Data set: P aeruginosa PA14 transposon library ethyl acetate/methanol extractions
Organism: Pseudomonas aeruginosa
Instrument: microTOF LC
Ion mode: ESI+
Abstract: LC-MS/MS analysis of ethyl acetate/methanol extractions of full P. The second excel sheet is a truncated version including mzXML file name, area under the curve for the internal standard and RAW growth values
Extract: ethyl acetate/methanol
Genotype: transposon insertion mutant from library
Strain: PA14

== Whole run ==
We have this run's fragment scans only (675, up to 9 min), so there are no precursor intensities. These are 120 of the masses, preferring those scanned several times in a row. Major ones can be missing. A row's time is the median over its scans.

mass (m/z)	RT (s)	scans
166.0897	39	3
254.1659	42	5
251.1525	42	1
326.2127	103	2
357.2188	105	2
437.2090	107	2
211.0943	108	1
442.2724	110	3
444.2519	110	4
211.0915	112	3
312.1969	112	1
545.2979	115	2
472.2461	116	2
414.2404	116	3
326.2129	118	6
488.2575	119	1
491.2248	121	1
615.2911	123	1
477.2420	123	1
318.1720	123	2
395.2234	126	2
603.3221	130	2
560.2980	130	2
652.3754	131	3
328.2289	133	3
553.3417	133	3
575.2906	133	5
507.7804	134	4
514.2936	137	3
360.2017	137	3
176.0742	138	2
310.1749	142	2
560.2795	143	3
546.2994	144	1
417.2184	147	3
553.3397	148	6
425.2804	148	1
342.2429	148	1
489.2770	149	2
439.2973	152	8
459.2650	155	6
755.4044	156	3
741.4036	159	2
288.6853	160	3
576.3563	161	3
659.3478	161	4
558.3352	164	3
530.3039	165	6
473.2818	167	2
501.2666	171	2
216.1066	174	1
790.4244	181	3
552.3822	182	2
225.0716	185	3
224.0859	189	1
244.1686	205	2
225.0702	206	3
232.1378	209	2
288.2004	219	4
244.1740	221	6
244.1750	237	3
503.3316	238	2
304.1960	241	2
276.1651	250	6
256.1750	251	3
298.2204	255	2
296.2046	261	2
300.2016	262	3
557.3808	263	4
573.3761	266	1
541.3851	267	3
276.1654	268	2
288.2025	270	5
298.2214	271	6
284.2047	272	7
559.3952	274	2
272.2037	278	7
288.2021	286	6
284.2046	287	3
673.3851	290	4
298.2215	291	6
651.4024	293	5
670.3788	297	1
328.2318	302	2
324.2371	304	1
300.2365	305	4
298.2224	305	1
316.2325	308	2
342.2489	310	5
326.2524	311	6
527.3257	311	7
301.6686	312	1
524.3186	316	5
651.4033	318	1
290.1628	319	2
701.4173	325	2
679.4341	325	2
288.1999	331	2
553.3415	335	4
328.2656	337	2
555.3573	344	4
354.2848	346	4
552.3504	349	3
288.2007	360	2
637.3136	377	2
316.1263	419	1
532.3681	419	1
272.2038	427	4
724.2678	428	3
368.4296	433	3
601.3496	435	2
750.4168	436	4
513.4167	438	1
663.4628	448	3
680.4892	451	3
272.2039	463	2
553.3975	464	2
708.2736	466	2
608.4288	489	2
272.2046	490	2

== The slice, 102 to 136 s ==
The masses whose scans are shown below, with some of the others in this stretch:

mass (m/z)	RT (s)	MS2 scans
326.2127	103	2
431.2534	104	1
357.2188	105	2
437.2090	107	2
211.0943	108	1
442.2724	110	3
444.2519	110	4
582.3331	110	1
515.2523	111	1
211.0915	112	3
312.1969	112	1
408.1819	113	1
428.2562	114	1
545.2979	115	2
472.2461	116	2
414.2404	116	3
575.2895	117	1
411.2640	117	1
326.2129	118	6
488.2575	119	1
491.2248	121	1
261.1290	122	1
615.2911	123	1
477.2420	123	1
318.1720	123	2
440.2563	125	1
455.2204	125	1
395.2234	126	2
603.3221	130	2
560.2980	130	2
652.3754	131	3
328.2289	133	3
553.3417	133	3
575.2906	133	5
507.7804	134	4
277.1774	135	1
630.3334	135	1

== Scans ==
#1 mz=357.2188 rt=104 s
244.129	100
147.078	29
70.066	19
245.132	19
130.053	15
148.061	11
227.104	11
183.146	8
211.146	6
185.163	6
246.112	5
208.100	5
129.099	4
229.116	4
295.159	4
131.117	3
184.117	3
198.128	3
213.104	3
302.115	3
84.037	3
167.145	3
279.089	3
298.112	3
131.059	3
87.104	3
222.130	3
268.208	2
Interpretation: [M+H]+ of C16H28N4O5; a weak lead is Ile-Pro-Gln, CCC(C)C(N)C(=O)N1CCCC1C(=O)NC(CCC(N)=O)C(=O)O or something close to it. Estimated probability 0.52.
Chance of each structure for C16H28N4O5 [M+H]+: 0.38 Ile-Pro-Gln, CCC(C)C(N)C(=O)N1CCCC1C(=O)NC(CCC(N)=O)C(=O)O | 0.20 Leu-Pro-Gln, CC(C)CC(N)C(=O)N1CCCC1C(=O)NC(CCC(N)=O)C(=O)O | 0.42 something else
Annotated peaks: 246.112 C14H16NO3+ | 244.129 C10H18N3O4+ | 227.104 C10H15N2O4+ | 211.146 C11H19N2O2+ | 185.163 C10H21N2O+ | 148.061 C5H10NO4+ | 70.066 C4H8N+

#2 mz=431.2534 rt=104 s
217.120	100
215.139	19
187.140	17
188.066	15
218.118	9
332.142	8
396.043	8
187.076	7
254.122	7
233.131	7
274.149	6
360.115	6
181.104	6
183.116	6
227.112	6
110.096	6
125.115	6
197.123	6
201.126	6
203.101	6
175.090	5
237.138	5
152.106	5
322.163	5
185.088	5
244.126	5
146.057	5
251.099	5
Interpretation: Ion formula probably C24H35N2O5+. A better scan would help confirm this. Estimated probability 0.77.
Annotated peaks: 322.163 C17H24NO5+ | 237.138 C16H17N2+ | 218.118 C13H16NO2+ | 217.120 C9H17N2O4+ | 215.139 C10H19N2O3+ | 203.101 C8H15N2O4+ | 187.076 C12H11O2+ | 183.116 C14H15+ | 152.106 C9H14NO+ | 110.096 C7H12N+

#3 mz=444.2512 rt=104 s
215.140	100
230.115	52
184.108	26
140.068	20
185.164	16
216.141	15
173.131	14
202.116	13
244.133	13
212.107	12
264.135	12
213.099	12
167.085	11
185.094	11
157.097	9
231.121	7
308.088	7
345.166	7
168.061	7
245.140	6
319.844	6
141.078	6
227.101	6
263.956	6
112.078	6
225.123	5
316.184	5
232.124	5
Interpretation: C19H34N5O7+; most likely C19H33N5O7 as [M+H]+. No structure assigned. Estimated probability 0.85.
Chance of each structure for C19H33N5O7 [M+H]+: 0.14 CC(C)C(NC(=O)C1CCCN1C(=O)C(NC(=O)C(N)CCC(N)=O)C(C)O)C(=O)O (in silico) | 0.03 CC(C)C(NC(=O)C1CCCN1C(=O)C(CCC(N)=O)NC(=O)C(N)C(C)O)C(=O)O (in silico) | 0.83 something else
Annotated peaks: 345.166 C15H25N2O7+ loss of C4H9N3 | 264.135 C13H18N3O3+ | 245.140 C12H21O5+ | 244.133 C15H18NO2+ | 225.123 C11H17N2O3+ | 215.140 C10H19N2O3+ | 212.107 C14H14NO+ | 202.116 C8H16N3O3+ | 185.164 C10H21N2O+ | 184.108 C8H14N3O2+ | 173.131 C13H17+ | 168.061 C3H10N3O5+ | 167.085 C13H11+ | 157.097 C7H13N2O2+

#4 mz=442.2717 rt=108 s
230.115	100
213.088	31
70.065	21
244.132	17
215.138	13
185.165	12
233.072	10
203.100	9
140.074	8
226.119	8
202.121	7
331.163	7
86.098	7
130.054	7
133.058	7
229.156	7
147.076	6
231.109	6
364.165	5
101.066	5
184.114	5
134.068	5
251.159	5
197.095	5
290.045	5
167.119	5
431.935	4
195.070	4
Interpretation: C20H36N5O6+; most likely C20H35N5O6 as [M+H]+. No structure assigned. Estimated probability 0.78.
Annotated peaks: 251.159 C10H23N2O5+ | 244.132 C10H18N3O4+ | 233.072 C15H9N2O+ | 231.109 C8H15N4O4+ | 226.119 C10H16N3O3+ | 215.138 C10H19N2O3+ | 213.088 C9H13N2O4+ | 197.095 C14H13O+ | 185.165 C10H21N2O+ | 184.114 C13H14N+ | 167.119 C9H15N2O+ | 147.076 C5H11N2O3+ | 86.098 C5H12N+ | 70.065 C4H8N+

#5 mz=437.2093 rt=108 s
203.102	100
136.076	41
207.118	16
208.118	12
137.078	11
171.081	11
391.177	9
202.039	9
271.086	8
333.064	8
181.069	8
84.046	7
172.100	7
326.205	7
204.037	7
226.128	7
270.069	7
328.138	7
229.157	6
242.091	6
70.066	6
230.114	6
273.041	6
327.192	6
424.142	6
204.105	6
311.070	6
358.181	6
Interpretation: C20H29N4O7+; most likely C20H28N4O7 as [M+H]+. No structure assigned. A better scan would help confirm this. Estimated probability 0.72.
Chance of each structure for C20H28N4O7 [M+H]+: 0.07 CC(NC(=O)C(N)Cc1ccc(O)cc1)C(=O)N1CCCC1C(=O)NC(CO)C(=O)O (in silico) | 0.05 CC(N)C(=O)NC(Cc1ccc(O)cc1)C(=O)N1CCCC1C(=O)NC(CO)C(=O)O (in silico) | 0.88 something else
Annotated peaks: 328.138 C15H22NO7+ | 327.192 C16H27N2O5+ | 270.069 C10H12N3O6+ | 242.091 C13H12N3O2+ | 230.114 C9H16N3O4+ | 229.157 C16H21O+ | 226.128 C8H20NO6+ | 208.118 C8H18NO5+ | 207.118 C16H15+ | 203.102 C8H15N2O4+ | 171.081 C12H11O+ | 136.076 C8H10NO+ | 70.066 C4H8N+

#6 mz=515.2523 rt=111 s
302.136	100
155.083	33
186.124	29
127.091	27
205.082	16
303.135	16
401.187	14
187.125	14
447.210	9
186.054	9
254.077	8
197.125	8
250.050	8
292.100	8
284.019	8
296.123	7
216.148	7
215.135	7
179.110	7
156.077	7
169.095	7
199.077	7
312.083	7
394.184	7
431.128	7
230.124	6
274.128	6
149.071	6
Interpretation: Ion formula probably C21H35N6O9+. A better scan would help confirm this. Estimated probability 0.72.
Chance of each structure for C21H34N6O9 [M+H]+: 0.13 CC(C)C(NC(=O)C(N)CC(N)=O)C(=O)N1CCCC1C(=O)NCC(=O)NC(CCC(=O)O)C(=O)O (in silico) | 0.87 something else
Annotated peaks: 447.210 C18H31N4O9+ loss of C3H4N2 | 401.187 C18H29N2O8+ | 312.083 C12H14N3O7+ | 303.135 C16H19N2O4+ | 254.077 C10H12N3O5+ | 250.050 C15H8NO3+ | 230.124 C8H16N5O3+ | 216.148 C13H18N3+ | 197.125 C5H17N4O4+ | 186.124 C8H16N3O2+ | 186.054 C11H8NO2+ | 156.077 C6H10N3O2+ | 155.083 C7H11N2O2+ | 149.071 C8H9N2O+

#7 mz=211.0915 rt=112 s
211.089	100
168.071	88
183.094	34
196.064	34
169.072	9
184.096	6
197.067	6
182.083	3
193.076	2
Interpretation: Ion formula probably C10H15N2OS+. Another ion of the same compound would help confirm this. Estimated probability 0.72.
Annotated peaks: 211.089 C10H15N2OS+ (precursor) | 183.094 C9H15N2S+ loss of CO

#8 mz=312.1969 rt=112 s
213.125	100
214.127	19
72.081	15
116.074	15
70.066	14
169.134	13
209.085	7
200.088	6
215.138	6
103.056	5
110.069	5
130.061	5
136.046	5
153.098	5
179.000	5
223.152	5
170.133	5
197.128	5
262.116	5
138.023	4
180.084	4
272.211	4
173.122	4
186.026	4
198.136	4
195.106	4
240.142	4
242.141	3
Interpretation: Ion formula probably C20H26NO2+. A better scan would help confirm this. Estimated probability 0.72.
Annotated peaks: 213.125 C15H17O+ loss of C5H9NO | 72.081 C4H10N+ | 70.066 C4H8N+

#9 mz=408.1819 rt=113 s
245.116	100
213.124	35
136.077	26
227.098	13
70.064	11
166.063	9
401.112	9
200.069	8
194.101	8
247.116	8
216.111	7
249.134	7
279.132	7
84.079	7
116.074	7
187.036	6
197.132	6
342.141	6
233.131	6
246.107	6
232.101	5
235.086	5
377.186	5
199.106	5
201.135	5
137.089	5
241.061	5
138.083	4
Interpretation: [M+H]+ of C19H25N3O7; a weak lead is Tyr-Pro-Glu, NC(Cc1ccc(O)cc1)C(=O)N1CCCC1C(=O)NC(CCC(=O)O)C(=O)O or something close to it. A better scan would help confirm this. Estimated probability 0.55.
Annotated peaks: 279.132 C14H19N2O4+ | 249.134 C11H21O6+ | 247.116 C11H19O6+ | 246.107 C9H16N3O5+ | 245.116 C15H17O3+ | 233.131 C18H17+ | 216.111 C12H14N3O+ | 213.124 C10H17N2O3+ | 200.069 C12H10NO2+ | 199.106 C9H15N2O3+ | 197.132 C15H17+ | 194.101 C7H16NO5+ | 187.036 C6H7N2O5+ | 166.063 C12H8N+ | 136.077 C8H10NO+ | 84.079 C5H10N+ | 70.064 C4H8N+

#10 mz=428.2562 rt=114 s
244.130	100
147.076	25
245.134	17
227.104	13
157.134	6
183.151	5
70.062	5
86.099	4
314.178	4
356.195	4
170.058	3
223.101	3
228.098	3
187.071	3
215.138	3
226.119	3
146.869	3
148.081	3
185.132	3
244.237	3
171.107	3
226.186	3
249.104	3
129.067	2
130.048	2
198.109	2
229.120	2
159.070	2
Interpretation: Ion formula probably C19H34N5O6+. Estimated probability 0.62.
Chance of each structure for C19H33N5O6 [M+H]+: 0.09 CCC(C)C(NC(=O)C(C)N)C(=O)N1CCCC1C(=O)NC(CCC(N)=O)C(=O)O (in silico) | 0.04 CC(C)CC(NC(=O)C(C)N)C(=O)N1CCCC1C(=O)NC(CCC(N)=O)C(=O)O (in silico) | 0.87 something else
Annotated peaks: 244.130 C10H18N3O4+ | 183.151 C10H19N2O+ | 157.134 C8H17N2O+ | 147.076 C5H11N2O3+

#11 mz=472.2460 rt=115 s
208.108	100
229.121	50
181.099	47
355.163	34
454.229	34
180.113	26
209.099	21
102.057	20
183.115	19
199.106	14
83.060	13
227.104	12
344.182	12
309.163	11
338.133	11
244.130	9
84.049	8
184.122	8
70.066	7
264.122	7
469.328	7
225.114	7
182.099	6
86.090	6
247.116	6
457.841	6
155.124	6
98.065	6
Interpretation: Ion formula probably C20H34N5O8+. A better scan would help confirm this. Estimated probability 0.64.
Annotated peaks: 454.229 C20H32N5O7+ loss of H2O | 355.163 C15H23N4O6+ | 344.182 C15H26N3O6+ | 247.116 C11H19O6+ | 244.130 C10H18N3O4+ | 208.108 C10H14N3O2+ | 183.115 C14H15+ | 181.099 C9H13N2O2+ | 180.113 C9H14N3O+ | 83.060 C4H7N2+ | 70.066 C4H8N+

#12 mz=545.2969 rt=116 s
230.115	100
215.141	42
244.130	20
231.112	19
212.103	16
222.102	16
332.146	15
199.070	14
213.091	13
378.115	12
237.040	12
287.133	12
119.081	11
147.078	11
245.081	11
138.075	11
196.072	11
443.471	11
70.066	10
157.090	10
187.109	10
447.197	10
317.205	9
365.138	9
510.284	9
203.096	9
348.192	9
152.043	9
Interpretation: C23H41N6O9+; most likely C23H40N6O9 as [M+H]+. No structure assigned. A better scan would help confirm this. Estimated probability 0.71.
Chance of each structure for C23H40N6O9 [M+H]+: 0.11 CC(C)C(NC(=O)C1CCCN1C(=O)C(NC(=O)C(CCC(N)=O)NC(=O)C(N)C(C)O)C(C)O)C(=O)O (in silico) | 0.89 something else
Annotated peaks: 447.197 C20H27N6O6+ | 365.138 C11H21N6O8+ | 348.192 C18H26N3O4+ | 332.146 C13H22N3O7+ | 231.112 C13H15N2O2+ | 230.115 C9H16N3O4+ | 222.102 C14H12N3+ | 213.091 C14H13O2+ | 212.103 C9H14N3O3+ | 196.072 C8H10N3O3+ | 187.109 C8H15N2O3+ | 147.078 C5H11N2O3+ | 138.075 C4H12NO4+ | 119.081 C4H11N2O2+ | 70.066 C4H8N+

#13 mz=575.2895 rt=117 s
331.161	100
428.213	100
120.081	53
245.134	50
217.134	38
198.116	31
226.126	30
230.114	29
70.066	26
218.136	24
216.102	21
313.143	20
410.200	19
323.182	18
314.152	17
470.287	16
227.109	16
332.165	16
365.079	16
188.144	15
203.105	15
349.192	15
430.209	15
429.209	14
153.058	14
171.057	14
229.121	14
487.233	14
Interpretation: [M+H]+ of C27H38N6O8; a weak lead is NC(=O)CCC(NC(=O)C1CCCN1C(=O)C1CCCN1C(=O)C(N)Cc1ccccc1)C(=O)NC(CO)C(=O)O or something close to it. Estimated probability 0.65. Class: Polypeptides. A better scan would help confirm this.
Annotated peaks: 487.233 C23H31N6O6+ loss of C4H8O2 | 349.192 C22H25N2O2+ | 230.114 C9H16N3O4+ | 217.134 C13H17N2O+ | 216.102 C13H14NO2+ | 188.144 C13H18N+ | 171.057 C10H7N2O+ | 120.081 C8H10N+ | 70.066 C4H8N+

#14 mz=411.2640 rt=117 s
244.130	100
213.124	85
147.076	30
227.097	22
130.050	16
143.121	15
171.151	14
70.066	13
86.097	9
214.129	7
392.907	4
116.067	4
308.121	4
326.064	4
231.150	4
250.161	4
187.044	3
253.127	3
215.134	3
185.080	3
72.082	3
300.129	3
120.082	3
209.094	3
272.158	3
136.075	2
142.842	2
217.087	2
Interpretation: [M+H]+ of C20H34N4O5; a weak lead is CC(C)C(N)C(=O)NC(C(=O)N1CCCC1C(=O)N1CCCC1C(=O)O)C(C)C or something close to it. A better scan would help confirm this. Estimated probability 0.54.
Annotated peaks: 244.130 C10H18N3O4+ | 213.124 C10H17N2O3+ | 171.151 C9H19N2O+ | 147.076 C5H11N2O3+ | 130.050 C5H8NO3+ | 86.097 C5H12N+ | 70.066 C4H8N+

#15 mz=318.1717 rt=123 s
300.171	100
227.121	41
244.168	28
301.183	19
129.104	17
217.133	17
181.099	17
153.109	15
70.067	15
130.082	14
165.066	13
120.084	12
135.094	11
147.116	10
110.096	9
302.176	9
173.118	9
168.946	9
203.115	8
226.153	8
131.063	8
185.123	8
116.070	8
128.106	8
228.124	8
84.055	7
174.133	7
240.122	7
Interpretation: Ion formula probably C18H24NO4+. A better scan would help confirm this. Much of the strong signal is not assigned to this ion.

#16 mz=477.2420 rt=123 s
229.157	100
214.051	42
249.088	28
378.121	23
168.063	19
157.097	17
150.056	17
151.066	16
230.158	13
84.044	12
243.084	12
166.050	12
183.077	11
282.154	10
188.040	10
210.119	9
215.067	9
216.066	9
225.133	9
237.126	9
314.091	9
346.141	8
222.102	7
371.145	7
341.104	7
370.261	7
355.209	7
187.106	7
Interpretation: C20H37N4O7S+; most likely C20H36N4O7S as [M+H]+. No structure assigned. A better scan would help confirm this. Estimated probability 0.84.
Chance of each structure for C20H36N4O7S [M+H]+: 0.07 CCC(C)C(NC(=O)C1CCCN1C(=O)C(CCS(C)=O)NC(=O)C(N)C(C)O)C(=O)O (in silico) | 0.03 CC(C)CC(NC(=O)C1CCCN1C(=O)C(CCS(C)=O)NC(=O)C(N)C(C)O)C(=O)O (in silico) | 0.90 something else
Annotated peaks: 346.141 C14H24N3O5S+ | 222.102 C14H12N3+ | 215.067 C8H11N2O5+ | 187.106 C8H15N2O3+ | 183.077 C8H11N2O3+ | 166.050 C8H8NO3+ | 157.097 C7H13N2O2+ | 150.056 C8H8NO2+ | 84.044 C4H6NO+

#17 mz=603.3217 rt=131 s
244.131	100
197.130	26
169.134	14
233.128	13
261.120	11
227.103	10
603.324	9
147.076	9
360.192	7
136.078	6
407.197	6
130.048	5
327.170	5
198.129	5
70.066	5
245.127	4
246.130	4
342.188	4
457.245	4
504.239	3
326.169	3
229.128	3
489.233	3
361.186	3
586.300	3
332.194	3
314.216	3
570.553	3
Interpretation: Likely CC(C)C(N)C(=O)N1CCCC1C(=O)NC(Cc1ccc(O)cc1)C(=O)N1CCCC1C(=O)NC(CCC(N)=O)C(=O)O or a close isomer (C29H42N6O8, [M+H]+). Estimated probability 0.72. Class: Polypeptides. A better scan would help confirm this.
Annotated peaks: 261.120 C9H17N4O5+ | 233.128 C13H17N2O2+ | 198.129 C14H16N+ | 197.130 C10H17N2O2+ | 169.134 C9H17N2O+ | 147.076 C5H11N2O3+ | 70.066 C4H8N+

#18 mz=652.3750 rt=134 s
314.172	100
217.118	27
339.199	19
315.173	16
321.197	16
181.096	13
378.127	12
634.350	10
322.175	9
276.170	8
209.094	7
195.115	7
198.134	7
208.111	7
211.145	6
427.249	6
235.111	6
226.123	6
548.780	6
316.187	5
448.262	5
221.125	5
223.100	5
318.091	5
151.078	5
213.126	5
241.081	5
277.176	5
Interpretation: C30H50N7O9+; most likely C30H49N7O9 as [M+H]+. No structure assigned. Estimated probability 0.84.
Chance of each structure for C30H49N7O9 [M+H]+: 0.13 CC(C)CC(NC(=O)C1CCCN1C(=O)C(N)CCC(N)=O)C(=O)N1CCCC1C(=O)N1CCCC1C(=O)NC(C(=O)O)C(C)O (in silico) | 0.87 something else
Annotated peaks: 634.350 C30H48N7O8+ loss of H2O | 321.197 C21H25N2O+ | 276.170 C15H22N3O2+ | 235.111 C17H15O+ | 226.123 C15H16NO+ | 221.125 C7H17N4O4+ | 213.126 C15H17O+ | 211.145 C11H19N2O2+ | 208.111 C15H14N+ | 198.134 C8H16N5O+ | 181.096 C9H13N2O2+

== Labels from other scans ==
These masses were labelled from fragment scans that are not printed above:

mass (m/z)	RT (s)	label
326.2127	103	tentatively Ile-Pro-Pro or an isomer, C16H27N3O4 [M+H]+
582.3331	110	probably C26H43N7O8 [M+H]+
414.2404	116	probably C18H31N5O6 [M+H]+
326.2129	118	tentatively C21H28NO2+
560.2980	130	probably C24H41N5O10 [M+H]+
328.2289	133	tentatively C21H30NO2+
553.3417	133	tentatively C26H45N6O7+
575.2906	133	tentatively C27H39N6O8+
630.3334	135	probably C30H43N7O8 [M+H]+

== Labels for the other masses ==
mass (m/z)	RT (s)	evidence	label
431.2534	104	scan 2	tentatively C24H35N2O5+
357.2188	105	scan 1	tentatively Ile-Pro-Gln or an isomer, C16H28N4O5 [M+H]+
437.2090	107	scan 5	probably C20H28N4O7 [M+H]+
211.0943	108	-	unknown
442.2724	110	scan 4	probably C20H35N5O6 [M+H]+
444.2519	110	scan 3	probably C19H33N5O7 [M+H]+
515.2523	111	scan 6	tentatively C21H35N6O9+
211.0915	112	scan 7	tentatively C10H15N2OS+
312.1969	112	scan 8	tentatively C20H26NO2+
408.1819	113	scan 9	tentatively Tyr-Pro-Glu or an isomer, C19H25N3O7 [M+H]+
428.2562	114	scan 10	tentatively C19H34N5O6+
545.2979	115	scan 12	probably C23H40N6O9 [M+H]+
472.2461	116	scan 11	tentatively C20H34N5O8+
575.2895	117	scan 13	tentatively NC(=O)CCC(NC(=O)C1CCCN1C(=O)C1CCCN1C(=O)C(N)Cc1ccccc1)C(=O)NC(CO)C(=O)O or an isomer, C27H38N6O8 [M+H]+
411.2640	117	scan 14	tentatively CC(C)C(N)C(=O)NC(C(=O)N1CCCC1C(=O)N1CCCC1C(=O)O)C(C)C or an isomer, C20H34N4O5 [M+H]+
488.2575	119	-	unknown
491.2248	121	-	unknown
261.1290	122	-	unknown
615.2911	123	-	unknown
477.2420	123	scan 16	probably C20H36N4O7S [M+H]+
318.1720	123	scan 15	tentatively C18H24NO4+ (the spectrum may be mixed)
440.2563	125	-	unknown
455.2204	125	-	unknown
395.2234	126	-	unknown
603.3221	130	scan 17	likely CC(C)C(N)C(=O)N1CCCC1C(=O)NC(Cc1ccc(O)cc1)C(=O)N1CCCC1C(=O)NC(CCC(N)=O)C(=O)O or an isomer, C29H42N6O8 [M+H]+
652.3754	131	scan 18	probably C30H49N7O9 [M+H]+
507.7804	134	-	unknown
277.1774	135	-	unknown